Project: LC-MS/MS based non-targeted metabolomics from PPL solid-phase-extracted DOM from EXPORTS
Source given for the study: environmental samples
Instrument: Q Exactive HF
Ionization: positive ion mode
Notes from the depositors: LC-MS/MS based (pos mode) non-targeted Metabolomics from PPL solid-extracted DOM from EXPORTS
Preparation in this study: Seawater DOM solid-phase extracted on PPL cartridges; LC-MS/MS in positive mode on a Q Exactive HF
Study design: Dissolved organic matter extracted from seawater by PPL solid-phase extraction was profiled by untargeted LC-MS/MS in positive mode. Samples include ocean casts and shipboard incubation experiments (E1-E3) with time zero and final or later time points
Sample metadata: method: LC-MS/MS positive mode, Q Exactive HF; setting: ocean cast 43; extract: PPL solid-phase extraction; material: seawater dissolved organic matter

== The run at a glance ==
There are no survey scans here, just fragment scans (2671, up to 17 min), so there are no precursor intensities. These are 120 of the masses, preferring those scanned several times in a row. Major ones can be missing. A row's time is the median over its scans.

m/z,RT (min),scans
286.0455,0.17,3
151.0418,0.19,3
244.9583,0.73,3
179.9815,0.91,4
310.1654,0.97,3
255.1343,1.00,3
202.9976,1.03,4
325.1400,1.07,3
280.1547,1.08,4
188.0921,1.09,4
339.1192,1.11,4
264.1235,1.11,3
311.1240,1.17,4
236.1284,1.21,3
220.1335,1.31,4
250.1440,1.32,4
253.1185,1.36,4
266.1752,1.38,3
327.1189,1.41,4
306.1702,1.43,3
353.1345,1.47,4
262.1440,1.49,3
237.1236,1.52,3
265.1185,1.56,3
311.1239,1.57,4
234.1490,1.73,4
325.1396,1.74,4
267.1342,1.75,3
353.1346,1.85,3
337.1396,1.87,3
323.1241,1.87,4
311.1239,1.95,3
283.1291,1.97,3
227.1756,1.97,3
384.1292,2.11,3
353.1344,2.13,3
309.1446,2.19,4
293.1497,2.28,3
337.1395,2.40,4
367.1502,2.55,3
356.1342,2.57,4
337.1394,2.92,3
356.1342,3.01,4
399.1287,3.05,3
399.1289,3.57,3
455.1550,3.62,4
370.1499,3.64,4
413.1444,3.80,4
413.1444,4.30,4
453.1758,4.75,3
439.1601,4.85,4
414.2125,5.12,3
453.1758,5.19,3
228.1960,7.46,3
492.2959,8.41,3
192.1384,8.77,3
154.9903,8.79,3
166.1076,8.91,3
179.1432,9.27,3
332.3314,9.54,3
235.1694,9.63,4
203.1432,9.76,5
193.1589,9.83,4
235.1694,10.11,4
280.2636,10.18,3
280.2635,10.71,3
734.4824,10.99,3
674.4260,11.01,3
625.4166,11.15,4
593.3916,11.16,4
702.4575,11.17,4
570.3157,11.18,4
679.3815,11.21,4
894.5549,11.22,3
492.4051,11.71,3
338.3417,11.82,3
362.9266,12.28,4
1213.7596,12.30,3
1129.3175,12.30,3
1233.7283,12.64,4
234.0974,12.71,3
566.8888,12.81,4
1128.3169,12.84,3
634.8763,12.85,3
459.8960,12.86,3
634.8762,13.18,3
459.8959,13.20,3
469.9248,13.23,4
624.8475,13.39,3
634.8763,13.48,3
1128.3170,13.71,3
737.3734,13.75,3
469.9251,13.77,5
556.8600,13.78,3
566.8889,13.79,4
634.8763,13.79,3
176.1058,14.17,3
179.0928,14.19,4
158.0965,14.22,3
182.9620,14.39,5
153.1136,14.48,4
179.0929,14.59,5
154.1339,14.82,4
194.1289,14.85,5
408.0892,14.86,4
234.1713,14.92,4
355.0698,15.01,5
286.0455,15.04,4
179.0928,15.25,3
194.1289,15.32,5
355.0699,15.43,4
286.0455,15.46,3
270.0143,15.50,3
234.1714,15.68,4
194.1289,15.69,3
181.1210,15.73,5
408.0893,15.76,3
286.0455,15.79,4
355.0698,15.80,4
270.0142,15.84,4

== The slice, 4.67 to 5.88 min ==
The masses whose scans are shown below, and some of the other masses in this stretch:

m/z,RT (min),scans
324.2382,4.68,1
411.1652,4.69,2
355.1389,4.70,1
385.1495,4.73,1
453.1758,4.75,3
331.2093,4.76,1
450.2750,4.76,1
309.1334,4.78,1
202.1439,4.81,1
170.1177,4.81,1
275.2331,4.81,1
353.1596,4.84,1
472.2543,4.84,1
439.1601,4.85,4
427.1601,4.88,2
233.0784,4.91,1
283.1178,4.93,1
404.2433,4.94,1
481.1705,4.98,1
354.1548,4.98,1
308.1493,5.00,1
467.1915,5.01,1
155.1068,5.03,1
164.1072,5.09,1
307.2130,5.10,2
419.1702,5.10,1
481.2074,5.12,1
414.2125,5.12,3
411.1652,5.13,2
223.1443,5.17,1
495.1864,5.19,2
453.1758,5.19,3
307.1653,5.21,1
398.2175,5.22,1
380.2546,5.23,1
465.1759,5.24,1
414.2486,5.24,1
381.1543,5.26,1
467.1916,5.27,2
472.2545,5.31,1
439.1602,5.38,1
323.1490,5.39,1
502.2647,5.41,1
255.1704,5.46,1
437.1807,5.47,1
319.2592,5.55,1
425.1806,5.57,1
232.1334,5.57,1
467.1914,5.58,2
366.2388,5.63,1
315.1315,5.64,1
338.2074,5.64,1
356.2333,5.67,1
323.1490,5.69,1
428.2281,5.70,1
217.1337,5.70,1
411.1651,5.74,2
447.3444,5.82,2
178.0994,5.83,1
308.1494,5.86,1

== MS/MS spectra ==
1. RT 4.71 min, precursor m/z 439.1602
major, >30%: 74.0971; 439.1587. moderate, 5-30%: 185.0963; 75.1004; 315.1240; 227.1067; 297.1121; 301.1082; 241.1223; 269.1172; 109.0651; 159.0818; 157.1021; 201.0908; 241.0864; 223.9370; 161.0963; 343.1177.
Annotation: Ion formula probably C21H27O10+.
Annotated peaks:
- m/z 109.0651 C7H9O+
- m/z 157.1021 C12H13+
- m/z 159.0818 C11H11O+
- m/z 161.0963 C11H13O+
- m/z 185.0963 C13H13O+
- m/z 201.0908 C13H13O2+
- m/z 227.1067 C15H15O2+
- m/z 241.0864 C15H13O3+
- m/z 241.1223 C16H17O2+
- m/z 269.1172 C17H17O3+
- m/z 301.1082 C17H17O5+
- m/z 315.1240 C18H19O5+
- m/z 343.1177 C19H19O6+
- m/z 439.1587 precursor

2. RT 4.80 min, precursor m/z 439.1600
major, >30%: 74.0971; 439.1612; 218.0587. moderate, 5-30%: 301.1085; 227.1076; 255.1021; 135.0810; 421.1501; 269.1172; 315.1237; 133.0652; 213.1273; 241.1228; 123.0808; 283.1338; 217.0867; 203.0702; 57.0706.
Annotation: Ion formula probably C21H27O10+.
Annotated peaks:
- m/z 57.0706 C4H9+
- m/z 123.0808 C8H11O+
- m/z 133.0652 C9H9O+
- m/z 135.0810 C9H11O+
- m/z 203.0702 C12H11O3+
- m/z 213.1273 C15H17O+
- m/z 217.0867 C13H13O3+
- m/z 218.0587 C12H10O4+•
- m/z 227.1076 C15H15O2+
- m/z 241.1228 C16H17O2+
- m/z 255.1021 C16H15O3+
- m/z 269.1172 C17H17O3+
- m/z 283.1338 C18H19O3+
- m/z 301.1085 C17H17O5+
- m/z 315.1237 C18H19O5+
- m/z 421.1501 C21H25O9+ loss of H2O
- m/z 439.1612 precursor

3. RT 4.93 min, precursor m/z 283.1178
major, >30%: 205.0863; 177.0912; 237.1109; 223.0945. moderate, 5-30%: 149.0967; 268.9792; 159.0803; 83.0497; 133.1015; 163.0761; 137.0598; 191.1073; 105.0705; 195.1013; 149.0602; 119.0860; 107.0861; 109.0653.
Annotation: Ion C14H19O6+, likely [M+H]+ of C14H18O6; structure open.
Annotated peaks:
- m/z 83.0497 C5H7O+
- m/z 105.0705 C8H9+
- m/z 107.0861 C8H11+
- m/z 109.0653 C7H9O+
- m/z 119.0860 C9H11+
- m/z 133.1015 C10H13+
- m/z 137.0598 C8H9O2+
- m/z 149.0602 C9H9O2+
- m/z 149.0967 C10H13O+
- m/z 159.0803 C11H11O+
- m/z 163.0761 C10H11O2+
- m/z 177.0912 C11H13O2+
- m/z 191.1073 C12H15O2+ loss of C2H4O4
- m/z 195.1013 C11H15O3+ loss of C3H4O3
- m/z 205.0863 C12H13O3+ loss of C2H6O3

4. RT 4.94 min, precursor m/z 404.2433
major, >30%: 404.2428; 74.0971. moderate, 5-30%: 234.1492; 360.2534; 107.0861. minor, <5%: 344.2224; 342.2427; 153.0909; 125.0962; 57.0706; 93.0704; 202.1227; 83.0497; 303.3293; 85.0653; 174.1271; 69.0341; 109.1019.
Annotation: Ion formula probably C23H34NO5+.
Annotated peaks:
- m/z 57.0706 C4H9+
- m/z 69.0341 C4H5O+
- m/z 74.0971 C4H12N+
- m/z 83.0497 C5H7O+
- m/z 85.0653 C5H9O+
- m/z 93.0704 C7H9+
- m/z 107.0861 C8H11+
- m/z 109.1019 C8H13+
- m/z 125.0962 C8H13O+
- m/z 153.0909 C9H13O2+
- m/z 202.1227 C13H16NO+
- m/z 234.1492 C14H20NO2+
- m/z 344.2224 C21H30NO3+ loss of C2H4O2
- m/z 404.2428 precursor

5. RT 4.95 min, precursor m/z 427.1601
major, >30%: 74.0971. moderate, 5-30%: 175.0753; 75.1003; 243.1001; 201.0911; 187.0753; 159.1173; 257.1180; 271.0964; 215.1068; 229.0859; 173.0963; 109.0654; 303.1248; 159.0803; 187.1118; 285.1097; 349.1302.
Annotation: Ion formula probably C20H27O10+. A better scan would help confirm this.

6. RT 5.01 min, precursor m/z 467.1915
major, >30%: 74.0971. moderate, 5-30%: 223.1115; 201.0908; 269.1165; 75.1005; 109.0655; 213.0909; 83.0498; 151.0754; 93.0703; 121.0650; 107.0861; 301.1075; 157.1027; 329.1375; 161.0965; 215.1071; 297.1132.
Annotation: Ion formula probably C23H31O10+. Another ion of the same compound would help confirm this.

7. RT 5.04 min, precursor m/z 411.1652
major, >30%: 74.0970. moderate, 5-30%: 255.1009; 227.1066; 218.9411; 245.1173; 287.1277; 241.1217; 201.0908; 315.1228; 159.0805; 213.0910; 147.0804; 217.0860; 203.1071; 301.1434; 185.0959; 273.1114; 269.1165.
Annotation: Ion formula probably C20H27O9+.
Annotated peaks:
- m/z 147.0804 C10H11O+
- m/z 159.0805 C11H11O+
- m/z 185.0959 C13H13O+
- m/z 201.0908 C13H13O2+
- m/z 203.1071 C13H15O2+
- m/z 213.0910 C14H13O2+
- m/z 217.0860 C13H13O3+
- m/z 227.1066 C15H15O2+
- m/z 245.1173 C15H17O3+

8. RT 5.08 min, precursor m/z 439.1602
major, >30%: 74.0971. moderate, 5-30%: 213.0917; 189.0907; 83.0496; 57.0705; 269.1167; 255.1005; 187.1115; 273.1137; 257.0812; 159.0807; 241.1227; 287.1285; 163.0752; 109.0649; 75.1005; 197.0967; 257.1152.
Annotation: Ion formula probably C21H27O10+.
Annotated peaks:
- m/z 57.0705 C4H9+
- m/z 83.0496 C5H7O+
- m/z 109.0649 C7H9O+
- m/z 159.0807 C11H11O+
- m/z 163.0752 C10H11O2+
- m/z 187.1115 C13H15O+
- m/z 189.0907 C12H13O2+
- m/z 197.0967 C14H13O+
- m/z 213.0917 C14H13O2+
- m/z 241.1227 C16H17O2+
- m/z 257.0812 C15H13O4+
- m/z 273.1137 C16H17O4+
- m/z 287.1285 C17H19O4+

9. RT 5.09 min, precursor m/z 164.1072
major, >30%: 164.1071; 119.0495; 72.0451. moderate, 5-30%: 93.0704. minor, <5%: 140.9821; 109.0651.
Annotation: Ion C10H14NO+, likely [M+H]+ of C10H13NO; structure open.
Ranked candidates for C10H13NO [M+H]+:
- N,N,4-trimethylbenzamide, Cc1ccc(C(=O)N(C)C)cc1, p=9%
- n,n,3-trimethylbenzamide, Cc1cccc(C(=O)N(C)C)c1, p=8%
- N,N-dimethylcyclohepta-2,4,6-triene-1-carboxamide, CN(C)C(=O)C1C=CC=CC=C1, p=4%
- something else, p=79%
Annotated peaks:
- m/z 72.0451 C3H6NO+ loss of C7H8
- m/z 93.0704 C7H9+ loss of C3H5NO
- m/z 119.0495 C8H7O+ loss of C2H7N
- m/z 164.1071 precursor

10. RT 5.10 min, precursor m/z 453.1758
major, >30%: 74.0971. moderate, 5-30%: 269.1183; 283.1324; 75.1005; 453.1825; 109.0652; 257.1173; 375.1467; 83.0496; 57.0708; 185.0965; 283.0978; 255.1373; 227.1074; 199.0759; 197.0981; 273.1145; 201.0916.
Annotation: Ion formula probably C22H29O10+. Some main peaks are unassigned, so the spectrum may be mixed.

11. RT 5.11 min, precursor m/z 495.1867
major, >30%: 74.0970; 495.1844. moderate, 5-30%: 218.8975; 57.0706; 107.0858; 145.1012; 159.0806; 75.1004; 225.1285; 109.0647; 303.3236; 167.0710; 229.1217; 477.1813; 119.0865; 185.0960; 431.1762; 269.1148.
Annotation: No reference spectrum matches. No formula scored well. By mass alone: 167.0710 C9H11O3+, 159.0806 C11H11O+, 145.1012 C11H13+, 109.0647 C7H9O+, 107.0858 C8H11+, 74.0970 C4H12N+, 57.0706 C4H9+.

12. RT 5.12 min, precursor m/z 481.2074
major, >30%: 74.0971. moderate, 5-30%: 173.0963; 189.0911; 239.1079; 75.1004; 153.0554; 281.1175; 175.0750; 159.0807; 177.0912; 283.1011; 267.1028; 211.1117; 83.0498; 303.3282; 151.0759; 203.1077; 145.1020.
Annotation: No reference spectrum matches. No formula scored well. By mass alone: 173.0963 C12H13O+, 153.0554 C8H9O3+, 151.0759 C9H11O2+, 145.1020 C11H13+, 83.0498 C5H7O+, 74.0971 C4H12N+.

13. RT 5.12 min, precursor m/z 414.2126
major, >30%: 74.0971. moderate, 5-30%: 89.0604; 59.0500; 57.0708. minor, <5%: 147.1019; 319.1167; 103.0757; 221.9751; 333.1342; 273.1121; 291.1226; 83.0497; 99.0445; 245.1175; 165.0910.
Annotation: Ion formula probably C20H32NO8+. A better scan would help confirm this.
Annotated peaks:
- m/z 57.0708 C4H9+
- m/z 59.0500 C3H7O+
- m/z 89.0604 C4H9O2+

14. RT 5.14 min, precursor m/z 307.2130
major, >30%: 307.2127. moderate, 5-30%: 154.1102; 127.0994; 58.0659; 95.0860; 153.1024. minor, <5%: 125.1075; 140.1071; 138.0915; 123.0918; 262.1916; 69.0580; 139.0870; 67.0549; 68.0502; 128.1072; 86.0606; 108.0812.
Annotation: The ion at 154.1102 would be the monomer if this is a proton-bound dimer. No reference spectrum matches. No formula scored well. Neutral losses: CH3NO to 262.1916. By mass alone: 153.1024 C8H13N2O+, 140.1071 C8H14NO+, 139.0870 C7H11N2O+, 138.0915 C8H12NO+, 128.1072 C7H14NO+, 125.1075 C7H13N2+, 123.0918 C7H11N2+, 108.0812 C7H10N+, 95.0860 C7H11+, 86.0606 C4H8NO+, 68.0502 C4H6N+, 67.0549 C5H7+.

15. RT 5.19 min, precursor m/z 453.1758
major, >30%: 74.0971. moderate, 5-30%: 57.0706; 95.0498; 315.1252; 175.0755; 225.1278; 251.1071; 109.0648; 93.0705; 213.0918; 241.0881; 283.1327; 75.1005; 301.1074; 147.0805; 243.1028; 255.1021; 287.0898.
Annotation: Ion formula probably C22H29O10+. Some main peaks are unassigned, so the spectrum may be mixed.

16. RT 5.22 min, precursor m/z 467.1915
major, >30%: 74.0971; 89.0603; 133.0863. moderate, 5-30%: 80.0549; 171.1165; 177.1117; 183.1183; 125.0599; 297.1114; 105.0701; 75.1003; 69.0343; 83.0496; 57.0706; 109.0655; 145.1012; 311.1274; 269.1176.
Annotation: Ion formula probably C23H31O10+.
Annotated peaks:
- m/z 57.0706 C4H9+
- m/z 69.0343 C4H5O+
- m/z 83.0496 C5H7O+
- m/z 89.0603 C4H9O2+
- m/z 105.0701 C8H9+
- m/z 109.0655 C7H9O+
- m/z 125.0599 C7H9O2+
- m/z 133.0863 C6H13O3+
- m/z 145.1012 C11H13+
- m/z 171.1165 C13H15+
- m/z 183.1183 C14H15+
- m/z 269.1176 C17H17O3+

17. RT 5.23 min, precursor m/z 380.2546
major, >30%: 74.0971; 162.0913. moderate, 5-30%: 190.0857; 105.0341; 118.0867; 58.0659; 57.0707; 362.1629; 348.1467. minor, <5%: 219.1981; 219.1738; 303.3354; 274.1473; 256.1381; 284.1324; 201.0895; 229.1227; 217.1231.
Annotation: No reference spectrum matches. No formula scored well. By mass alone: 118.0867 C5H12NO2+, 74.0971 C4H12N+.

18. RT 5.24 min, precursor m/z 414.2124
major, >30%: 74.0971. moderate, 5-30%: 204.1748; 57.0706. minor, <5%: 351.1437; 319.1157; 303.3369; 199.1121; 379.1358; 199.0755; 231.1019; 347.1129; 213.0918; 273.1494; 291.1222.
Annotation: Ion formula probably C20H32NO8+. A better scan would help confirm this.
Annotated peaks:
- m/z 57.0706 C4H9+
- m/z 204.1748 C14H22N+

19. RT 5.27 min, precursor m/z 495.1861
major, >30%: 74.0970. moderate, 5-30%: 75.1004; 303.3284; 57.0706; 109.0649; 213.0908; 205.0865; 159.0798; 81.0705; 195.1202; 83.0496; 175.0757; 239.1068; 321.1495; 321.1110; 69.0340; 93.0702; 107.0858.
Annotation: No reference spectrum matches. No formula scored well. By mass alone: 109.0649 C7H9O+, 107.0858 C8H11+, 93.0702 C7H9+, 83.0496 C5H7O+, 81.0705 C6H9+, 74.0970 C4H12N+, 69.0340 C4H5O+.

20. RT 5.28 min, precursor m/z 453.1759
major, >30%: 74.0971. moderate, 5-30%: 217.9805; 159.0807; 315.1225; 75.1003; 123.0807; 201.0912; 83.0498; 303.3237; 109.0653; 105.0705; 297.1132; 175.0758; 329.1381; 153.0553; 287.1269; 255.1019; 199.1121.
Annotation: Ion formula probably C22H29O10+.

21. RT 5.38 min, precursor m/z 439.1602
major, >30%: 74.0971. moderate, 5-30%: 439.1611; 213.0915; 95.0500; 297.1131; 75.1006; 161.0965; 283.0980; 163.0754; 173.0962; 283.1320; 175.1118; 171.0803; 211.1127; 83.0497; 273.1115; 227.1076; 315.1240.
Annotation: Ion formula probably C21H27O10+.

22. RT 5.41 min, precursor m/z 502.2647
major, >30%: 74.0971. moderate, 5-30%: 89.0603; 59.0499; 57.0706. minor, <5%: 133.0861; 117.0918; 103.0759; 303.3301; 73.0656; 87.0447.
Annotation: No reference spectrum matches. Tentative formulas, best first: C24H40NO10+, score 0.75. Under C24H40NO10+: fragments: 133.0861 C6H13O3+, 89.0603 C4H9O2+, 59.0499 C3H7O+, 57.0706 C4H9+.

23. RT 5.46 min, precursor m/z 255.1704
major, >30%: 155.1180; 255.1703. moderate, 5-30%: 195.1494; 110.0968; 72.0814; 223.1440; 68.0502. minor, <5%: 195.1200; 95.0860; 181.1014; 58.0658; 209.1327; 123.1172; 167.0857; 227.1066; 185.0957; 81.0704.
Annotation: Ion C13H23N2O3+, likely [M+H]+ of C13H22N2O3; structure open.
Annotated peaks:
- m/z 68.0502 C4H6N+
- m/z 72.0814 C4H10N+
- m/z 110.0968 C7H12N+
- m/z 155.1180 C8H15N2O+
- m/z 195.1494 C11H19N2O+ loss of C2H4O2
- m/z 223.1440 C12H19N2O2+ loss of CH4O
- m/z 255.1703 precursor

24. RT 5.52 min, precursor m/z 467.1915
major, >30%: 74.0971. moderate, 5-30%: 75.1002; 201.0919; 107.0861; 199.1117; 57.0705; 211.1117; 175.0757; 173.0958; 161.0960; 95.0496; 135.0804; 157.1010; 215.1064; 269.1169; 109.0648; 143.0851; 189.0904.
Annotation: Ion formula probably C23H31O10+. Some main peaks are unassigned, so the spectrum may be mixed.

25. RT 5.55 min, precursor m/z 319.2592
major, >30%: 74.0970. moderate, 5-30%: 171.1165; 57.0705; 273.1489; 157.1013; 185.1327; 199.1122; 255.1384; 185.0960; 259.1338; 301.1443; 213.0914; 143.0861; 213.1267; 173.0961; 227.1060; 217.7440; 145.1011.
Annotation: Ion formula probably C16H35N2O4+.
Annotated peaks:
- m/z 57.0705 C4H9+
- m/z 74.0970 C4H12N+
- m/z 143.0861 C11H11+
- m/z 145.1011 C11H13+
- m/z 157.1013 C12H13+
- m/z 171.1165 C13H15+
- m/z 173.0961 C12H13O+

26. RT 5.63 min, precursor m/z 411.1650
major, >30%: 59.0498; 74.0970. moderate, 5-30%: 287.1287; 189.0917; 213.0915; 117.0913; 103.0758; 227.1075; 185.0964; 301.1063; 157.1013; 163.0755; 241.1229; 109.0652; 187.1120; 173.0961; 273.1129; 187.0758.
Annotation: Ion C20H27O9+, likely [M+H]+ of C20H26O9; structure open.
Annotated peaks:
- m/z 59.0498 C3H7O+
- m/z 103.0758 C5H11O2+
- m/z 109.0652 C7H9O+
- m/z 117.0913 C6H13O2+
- m/z 157.1013 C12H13+
- m/z 163.0755 C10H11O2+
- m/z 173.0961 C12H13O+
- m/z 185.0964 C13H13O+
- m/z 187.0758 C12H11O2+
- m/z 187.1120 C13H15O+
- m/z 189.0917 C12H13O2+
- m/z 213.0915 C14H13O2+
- m/z 227.1075 C15H15O2+
- m/z 241.1229 C16H17O2+
- m/z 273.1129 C16H17O4+
- m/z 287.1287 C17H19O4+

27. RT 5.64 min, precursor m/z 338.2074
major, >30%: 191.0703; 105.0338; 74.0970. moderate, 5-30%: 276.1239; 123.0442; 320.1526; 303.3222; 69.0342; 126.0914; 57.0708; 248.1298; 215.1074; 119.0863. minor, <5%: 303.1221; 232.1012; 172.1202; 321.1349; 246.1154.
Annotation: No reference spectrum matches. No formula scored well. By mass alone: 126.0914 C7H12NO+, 123.0442 C7H7O2+, 119.0863 C9H11+, 74.0970 C4H12N+, 69.0342 C4H5O+.

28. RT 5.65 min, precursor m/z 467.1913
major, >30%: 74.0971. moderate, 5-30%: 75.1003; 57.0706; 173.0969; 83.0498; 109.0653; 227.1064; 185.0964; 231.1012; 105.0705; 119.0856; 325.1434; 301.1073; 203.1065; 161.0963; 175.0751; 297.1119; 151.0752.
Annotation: Ion formula probably C23H31O10+. Some main peaks are unassigned, so the spectrum may be mixed.

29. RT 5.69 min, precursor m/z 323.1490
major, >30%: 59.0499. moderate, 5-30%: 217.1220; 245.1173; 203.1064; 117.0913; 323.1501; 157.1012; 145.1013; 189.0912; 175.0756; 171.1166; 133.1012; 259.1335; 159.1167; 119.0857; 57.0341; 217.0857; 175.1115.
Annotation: Ion C17H23O6+, likely [M+H]+ of C17H22O6; structure open.
Annotated peaks:
- m/z 57.0341 C3H5O+
- m/z 59.0499 C3H7O+
- m/z 117.0913 C6H13O2+
- m/z 119.0857 C9H11+
- m/z 133.1012 C10H13+
- m/z 145.1013 C11H13+
- m/z 157.1012 C12H13+
- m/z 159.1167 C12H15+
- m/z 171.1166 C13H15+
- m/z 175.0756 C11H11O2+
- m/z 175.1115 C12H15O+
- m/z 189.0912 C12H13O2+
- m/z 203.1064 C13H15O2+
- m/z 245.1173 C15H17O3+ loss of C2H6O3
- m/z 259.1335 C16H19O3+ loss of CH2O2 + H2O
- m/z 323.1501 precursor

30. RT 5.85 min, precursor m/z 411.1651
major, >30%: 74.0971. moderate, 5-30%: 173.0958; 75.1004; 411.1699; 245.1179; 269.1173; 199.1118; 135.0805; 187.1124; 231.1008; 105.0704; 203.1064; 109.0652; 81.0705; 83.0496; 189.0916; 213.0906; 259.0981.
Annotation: Ion C20H27O9+, likely [M+H]+ of C20H26O9; structure open.
Annotated peaks:
- m/z 81.0705 C6H9+
- m/z 83.0496 C5H7O+
- m/z 105.0704 C8H9+
- m/z 109.0652 C7H9O+
- m/z 135.0805 C9H11O+
- m/z 173.0958 C12H13O+
- m/z 187.1124 C13H15O+
- m/z 189.0916 C12H13O2+
- m/z 199.1118 C14H15O+
- m/z 203.1064 C13H15O2+
- m/z 245.1179 C15H17O3+
- m/z 259.0981 C15H15O4+
- m/z 269.1173 C17H17O3+
- m/z 411.1699 precursor

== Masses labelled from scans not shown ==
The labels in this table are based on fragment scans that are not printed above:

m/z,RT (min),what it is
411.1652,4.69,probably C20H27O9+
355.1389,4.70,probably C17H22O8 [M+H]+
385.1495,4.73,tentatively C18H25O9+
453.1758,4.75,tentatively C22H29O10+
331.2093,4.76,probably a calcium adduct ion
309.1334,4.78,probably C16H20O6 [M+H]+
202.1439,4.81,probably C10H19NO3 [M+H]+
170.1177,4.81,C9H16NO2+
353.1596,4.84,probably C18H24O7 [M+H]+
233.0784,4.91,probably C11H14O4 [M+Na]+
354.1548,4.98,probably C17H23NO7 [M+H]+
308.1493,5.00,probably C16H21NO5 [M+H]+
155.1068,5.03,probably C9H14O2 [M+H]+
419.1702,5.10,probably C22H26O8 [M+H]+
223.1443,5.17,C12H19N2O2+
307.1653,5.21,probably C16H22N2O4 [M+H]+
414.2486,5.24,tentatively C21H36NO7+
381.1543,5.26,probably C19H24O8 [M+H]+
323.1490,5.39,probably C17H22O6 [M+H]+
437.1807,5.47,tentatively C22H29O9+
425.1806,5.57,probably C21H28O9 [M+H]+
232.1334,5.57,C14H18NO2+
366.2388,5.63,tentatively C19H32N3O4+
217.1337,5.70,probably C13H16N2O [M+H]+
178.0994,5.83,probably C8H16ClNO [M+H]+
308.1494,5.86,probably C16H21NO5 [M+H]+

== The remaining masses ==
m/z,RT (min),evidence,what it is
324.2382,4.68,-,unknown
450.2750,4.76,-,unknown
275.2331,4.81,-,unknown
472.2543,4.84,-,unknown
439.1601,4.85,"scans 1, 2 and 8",tentatively C21H27O10+
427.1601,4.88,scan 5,tentatively C20H27O10+
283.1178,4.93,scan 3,probably C14H18O6 [M+H]+
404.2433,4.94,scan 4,tentatively C23H34NO5+
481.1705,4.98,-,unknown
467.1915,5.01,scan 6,tentatively C23H31O10+
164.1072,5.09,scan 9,probably C10H13NO [M+H]+
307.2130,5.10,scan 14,unknown
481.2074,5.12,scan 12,unknown
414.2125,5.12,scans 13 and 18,tentatively C20H32NO8+
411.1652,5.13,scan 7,tentatively C20H27O9+
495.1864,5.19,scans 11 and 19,unknown
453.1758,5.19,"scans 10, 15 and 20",tentatively C22H29O10+ (the spectrum may be mixed)
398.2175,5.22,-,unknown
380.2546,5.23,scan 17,unknown
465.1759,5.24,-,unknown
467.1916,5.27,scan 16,tentatively C23H31O10+
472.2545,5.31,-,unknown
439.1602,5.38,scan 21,tentatively C21H27O10+
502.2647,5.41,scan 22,unknown
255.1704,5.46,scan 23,probably C13H22N2O3 [M+H]+
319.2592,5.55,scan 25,tentatively C16H35N2O4+
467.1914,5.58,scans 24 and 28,tentatively C23H31O10+ (the spectrum may be mixed)
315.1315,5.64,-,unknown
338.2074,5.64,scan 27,unknown
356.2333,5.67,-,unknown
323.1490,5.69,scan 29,probably C17H22O6 [M+H]+
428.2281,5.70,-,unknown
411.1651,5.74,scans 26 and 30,probably C20H26O9 [M+H]+
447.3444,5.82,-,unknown